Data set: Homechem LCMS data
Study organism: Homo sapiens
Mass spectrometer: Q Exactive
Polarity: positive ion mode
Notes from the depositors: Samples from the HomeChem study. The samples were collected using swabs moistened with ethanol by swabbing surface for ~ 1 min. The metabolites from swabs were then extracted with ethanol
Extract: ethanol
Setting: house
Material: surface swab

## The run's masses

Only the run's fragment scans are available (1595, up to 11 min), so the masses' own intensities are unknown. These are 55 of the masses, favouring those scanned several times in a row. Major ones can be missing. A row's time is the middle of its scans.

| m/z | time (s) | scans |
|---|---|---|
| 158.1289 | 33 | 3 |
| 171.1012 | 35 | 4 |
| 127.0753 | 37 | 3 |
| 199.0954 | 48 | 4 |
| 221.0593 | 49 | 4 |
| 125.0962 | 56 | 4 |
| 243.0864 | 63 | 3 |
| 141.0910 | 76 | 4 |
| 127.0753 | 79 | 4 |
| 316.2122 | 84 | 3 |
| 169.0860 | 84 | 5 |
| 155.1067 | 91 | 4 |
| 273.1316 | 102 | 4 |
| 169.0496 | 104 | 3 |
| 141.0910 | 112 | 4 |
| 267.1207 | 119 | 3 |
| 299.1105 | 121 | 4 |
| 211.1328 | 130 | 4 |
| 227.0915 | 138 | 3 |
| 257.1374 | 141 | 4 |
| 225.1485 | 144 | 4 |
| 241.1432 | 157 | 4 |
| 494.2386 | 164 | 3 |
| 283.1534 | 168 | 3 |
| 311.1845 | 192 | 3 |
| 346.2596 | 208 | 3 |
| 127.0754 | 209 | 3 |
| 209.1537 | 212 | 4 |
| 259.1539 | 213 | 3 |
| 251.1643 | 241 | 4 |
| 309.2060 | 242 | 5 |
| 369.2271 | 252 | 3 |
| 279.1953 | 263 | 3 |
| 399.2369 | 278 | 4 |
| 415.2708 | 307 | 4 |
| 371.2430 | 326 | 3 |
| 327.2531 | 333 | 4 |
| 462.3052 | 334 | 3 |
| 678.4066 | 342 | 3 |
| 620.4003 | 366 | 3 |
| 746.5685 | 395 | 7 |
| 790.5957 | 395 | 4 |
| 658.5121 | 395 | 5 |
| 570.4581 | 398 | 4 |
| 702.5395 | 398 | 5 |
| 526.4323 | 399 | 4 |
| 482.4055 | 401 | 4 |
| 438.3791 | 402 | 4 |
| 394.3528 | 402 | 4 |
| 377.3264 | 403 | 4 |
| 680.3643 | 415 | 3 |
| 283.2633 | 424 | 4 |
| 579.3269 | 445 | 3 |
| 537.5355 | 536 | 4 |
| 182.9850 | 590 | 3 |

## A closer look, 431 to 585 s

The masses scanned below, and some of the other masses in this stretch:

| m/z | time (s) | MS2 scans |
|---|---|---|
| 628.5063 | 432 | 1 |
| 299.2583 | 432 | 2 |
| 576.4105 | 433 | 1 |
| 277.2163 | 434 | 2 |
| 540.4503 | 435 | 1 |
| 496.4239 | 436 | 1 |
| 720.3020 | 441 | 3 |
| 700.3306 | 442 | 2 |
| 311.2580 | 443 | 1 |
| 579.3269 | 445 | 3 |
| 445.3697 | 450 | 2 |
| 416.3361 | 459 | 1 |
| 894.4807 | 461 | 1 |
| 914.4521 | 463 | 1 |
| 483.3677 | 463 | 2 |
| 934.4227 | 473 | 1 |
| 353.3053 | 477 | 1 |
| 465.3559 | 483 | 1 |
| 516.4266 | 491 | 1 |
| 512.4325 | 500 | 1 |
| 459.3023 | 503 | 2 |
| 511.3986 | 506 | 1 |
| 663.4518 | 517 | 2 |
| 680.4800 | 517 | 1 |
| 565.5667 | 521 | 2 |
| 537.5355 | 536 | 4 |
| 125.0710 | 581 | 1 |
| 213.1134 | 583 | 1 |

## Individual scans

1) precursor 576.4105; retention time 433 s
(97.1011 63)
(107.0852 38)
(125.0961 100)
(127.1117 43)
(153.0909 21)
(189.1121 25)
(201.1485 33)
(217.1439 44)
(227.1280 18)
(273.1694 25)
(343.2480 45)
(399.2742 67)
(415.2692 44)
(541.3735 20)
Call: Ion C30H58NO9+, likely [M+NH4]+ of C30H54O9; structure open.
Peak assignments:
  97.1011 C7H13+
  107.0852 C8H11+
  127.1117 C8H15O+
  153.0909 C9H13O2+
  189.1121 C9H17O4+
  201.1485 C11H21O3+
  217.1439 C11H21O4+
  227.1280 C12H19O4+
  273.1694 C14H25O5+
  343.2480 C19H35O5+
  399.2742 C22H39O6+ (C8H19NO3 lost)
  415.2692 C22H39O7+ (C8H19NO2 lost)
  541.3735 C30H53O8+ (H2O + NH3 lost)

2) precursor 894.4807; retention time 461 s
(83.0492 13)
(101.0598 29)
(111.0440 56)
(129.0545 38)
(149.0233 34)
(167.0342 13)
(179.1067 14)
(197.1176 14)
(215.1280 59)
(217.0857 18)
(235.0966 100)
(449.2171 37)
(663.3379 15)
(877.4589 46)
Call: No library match. Formula: undetermined. Low-mass fragments fit 129.0545 C6H9O3+, 111.0440 C6H7O2+, 101.0598 C5H9O2+, 83.0492 C5H7O+.

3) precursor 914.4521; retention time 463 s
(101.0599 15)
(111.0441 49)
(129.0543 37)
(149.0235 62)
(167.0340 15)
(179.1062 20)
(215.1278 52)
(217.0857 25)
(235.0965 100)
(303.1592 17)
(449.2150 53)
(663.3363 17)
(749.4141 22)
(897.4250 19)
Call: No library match. Formula: undetermined. Precursor loses NH3 to 897.4250. Low-mass fragments fit 129.0543 C6H9O3+, 111.0441 C6H7O2+, 101.0599 C5H9O2+.

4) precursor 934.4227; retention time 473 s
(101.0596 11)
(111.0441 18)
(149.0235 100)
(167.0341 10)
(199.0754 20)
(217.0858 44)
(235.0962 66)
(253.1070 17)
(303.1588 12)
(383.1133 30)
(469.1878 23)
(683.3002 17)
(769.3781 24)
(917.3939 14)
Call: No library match. Formula: undetermined. Precursor loses NH3 to 917.3939. Low-mass fragments fit 111.0441 C6H7O2+, 101.0596 C5H9O2+.

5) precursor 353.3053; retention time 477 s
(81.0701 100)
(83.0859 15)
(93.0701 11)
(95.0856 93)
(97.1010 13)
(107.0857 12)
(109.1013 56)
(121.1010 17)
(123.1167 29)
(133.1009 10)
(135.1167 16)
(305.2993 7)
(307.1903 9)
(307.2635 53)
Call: The ion is C22H41O3+.
Peak assignments:
  81.0701 C6H9+
  83.0859 C6H11+
  93.0701 C7H9+
  95.0856 C7H11+
  97.1010 C7H13+
  107.0857 C8H11+
  109.1013 C8H13+
  123.1167 C9H15+
  133.1009 C10H13+
  135.1167 C10H15+
  307.2635 C20H35O2+ (C2H6O lost)

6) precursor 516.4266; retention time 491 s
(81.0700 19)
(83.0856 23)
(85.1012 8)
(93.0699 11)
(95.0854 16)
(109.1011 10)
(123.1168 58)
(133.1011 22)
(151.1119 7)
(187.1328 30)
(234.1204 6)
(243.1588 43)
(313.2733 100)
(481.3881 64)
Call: The ion is C29H58NO6+. Likely class: Glycerolipids.
Peak assignments:
  81.0700 C6H9+
  83.0856 C6H11+
  85.1012 C6H13+
  93.0699 C7H9+
  95.0854 C7H11+
  109.1011 C8H13+
  123.1168 C9H15+
  133.1011 C10H13+
  151.1119 C10H15O+
  187.1328 C10H19O3+
  243.1588 C13H23O4+
  313.2733 C19H37O3+
  481.3881 C29H53O5+ (H2O + NH3 lost)

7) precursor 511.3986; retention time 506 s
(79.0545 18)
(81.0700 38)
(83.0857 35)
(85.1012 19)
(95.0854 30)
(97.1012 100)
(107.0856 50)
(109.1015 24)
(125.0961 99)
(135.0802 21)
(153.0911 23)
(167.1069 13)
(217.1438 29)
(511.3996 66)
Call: Tentative composition C30H55O6+. This ion alone may not settle the call.
Peak assignments:
  79.0545 C6H7+
  81.0700 C6H9+
  83.0857 C6H11+
  85.1012 C6H13+
  95.0854 C7H11+
  97.1012 C7H13+
  107.0856 C8H11+
  109.1015 C8H13+
  153.0911 C9H13O2+
  167.1069 C10H15O2+
  217.1438 C11H21O4+
  511.3996 C30H55O6+ (precursor)

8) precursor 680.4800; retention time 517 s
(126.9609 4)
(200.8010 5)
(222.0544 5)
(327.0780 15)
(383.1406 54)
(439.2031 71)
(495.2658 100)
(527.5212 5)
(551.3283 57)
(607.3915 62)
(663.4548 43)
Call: [M+NH4]+ of C42H63O4P, probably Tris(2,4-di-tert-butylphenyl)phosphate, CC(C)(C)c1ccc(OP(=O)(Oc2ccc(C(C)(C)C)cc2C(C)(C)C)Oc2ccc(C(C)(C)C)cc2C(C)(C)C)c(C(C)(C)C)c1. Likely class: Organic phosphoric acids and derivatives.
Peak assignments:
  327.0780 C18H16O4P+
  383.1406 C22H24O4P+
  439.2031 C26H32O4P+
  495.2658 C30H40O4P+ (C12H27N lost)
  551.3283 C34H48O4P+ (C8H19N lost)
  607.3915 C38H56O4P+ (C4H11N lost)
  663.4548 C42H64O4P+ (NH3 lost)
Candidates for C42H63O4P [M+NH4]+, with the chance of each:
  Tris(2,4-di-tert-butylphenyl)phosphate, CC(C)(C)c1ccc(OP(=O)(Oc2ccc(C(C)(C)C)cc2C(C)(C)C)Oc2ccc(C(C)(C)C)cc2C(C)(C)C)c(C(C)(C)C)c1 0.84
  other 0.16

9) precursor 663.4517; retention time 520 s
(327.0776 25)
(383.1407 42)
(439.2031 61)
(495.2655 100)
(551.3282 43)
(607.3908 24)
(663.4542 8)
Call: Comes out with scan 8, and together they fit one molecule, C42H63O4P, as [M+NH4]+ there and [M+H]+ here. The ion is then C42H64O4P+.
Peak assignments:
  327.0776 C18H16O4P+
  383.1407 C22H24O4P+
  439.2031 C26H32O4P+
  495.2655 C30H40O4P+ (C12H24 lost)
  551.3282 C34H48O4P+ (C8H16 lost)
  607.3908 C38H56O4P+ (C4H8 lost)
  663.4542 C42H64O4P+ (precursor)

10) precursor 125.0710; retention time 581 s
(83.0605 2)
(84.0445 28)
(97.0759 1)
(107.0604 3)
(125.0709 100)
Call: The ion is C6H9N2O+.
Peak assignments:
  83.0605 C4H7N2+ (C2H2O lost)
  84.0445 C4H6NO+ (C2H3N lost)
  107.0604 C6H7N2+ (H2O lost)
  125.0709 C6H9N2O+ (precursor)

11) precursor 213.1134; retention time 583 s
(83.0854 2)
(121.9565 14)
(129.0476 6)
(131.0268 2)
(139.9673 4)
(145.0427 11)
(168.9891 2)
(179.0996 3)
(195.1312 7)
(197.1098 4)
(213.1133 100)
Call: Tentative composition C12H13N4+. This ion alone may not settle the call.

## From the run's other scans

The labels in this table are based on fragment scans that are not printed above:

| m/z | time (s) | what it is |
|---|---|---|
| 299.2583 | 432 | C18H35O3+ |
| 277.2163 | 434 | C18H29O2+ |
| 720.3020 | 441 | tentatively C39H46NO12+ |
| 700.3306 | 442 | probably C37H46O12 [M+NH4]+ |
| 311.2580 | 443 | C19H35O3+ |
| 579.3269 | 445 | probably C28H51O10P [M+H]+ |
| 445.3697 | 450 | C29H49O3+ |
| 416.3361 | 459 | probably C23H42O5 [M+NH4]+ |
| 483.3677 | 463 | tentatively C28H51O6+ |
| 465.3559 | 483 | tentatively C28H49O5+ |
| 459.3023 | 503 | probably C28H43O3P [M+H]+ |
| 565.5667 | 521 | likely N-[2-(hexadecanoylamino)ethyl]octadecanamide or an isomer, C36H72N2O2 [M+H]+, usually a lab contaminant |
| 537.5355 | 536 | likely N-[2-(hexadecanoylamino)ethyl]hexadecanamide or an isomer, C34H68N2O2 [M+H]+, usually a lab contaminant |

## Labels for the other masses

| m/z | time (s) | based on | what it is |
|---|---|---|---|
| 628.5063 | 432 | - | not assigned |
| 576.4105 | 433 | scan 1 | probably C30H54O9 [M+NH4]+ |
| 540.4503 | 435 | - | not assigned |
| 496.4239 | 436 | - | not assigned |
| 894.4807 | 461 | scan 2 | not assigned |
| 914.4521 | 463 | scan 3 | not assigned |
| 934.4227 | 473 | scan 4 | not assigned |
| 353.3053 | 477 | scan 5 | C22H41O3+ |
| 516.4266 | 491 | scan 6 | C29H58NO6+ |
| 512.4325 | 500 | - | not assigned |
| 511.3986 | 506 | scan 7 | tentatively C30H55O6+ |
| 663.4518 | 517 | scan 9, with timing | probably [M+H]+ of the molecule that gives 680.4800 (likely Tris(2,4-di-tert-butylphenyl)phosphate), usually a lab contaminant |
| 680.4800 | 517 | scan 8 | likely Tris(2,4-di-tert-butylphenyl)phosphate, C42H63O4P [M+NH4]+, usually a lab contaminant |
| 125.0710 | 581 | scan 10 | C6H9N2O+ |
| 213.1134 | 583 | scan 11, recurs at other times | tentatively C12H13N4+ (perhaps background, or a peak's tail) |

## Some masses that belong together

- At 517 s, 2 masses probably come from one molecule, likely Tris(2,4-di-tert-butylphenyl)phosphate (C42H63O4P), usually a lab contaminant: 680.4800 [M+NH4]+ and 663.4518 [M+H]+.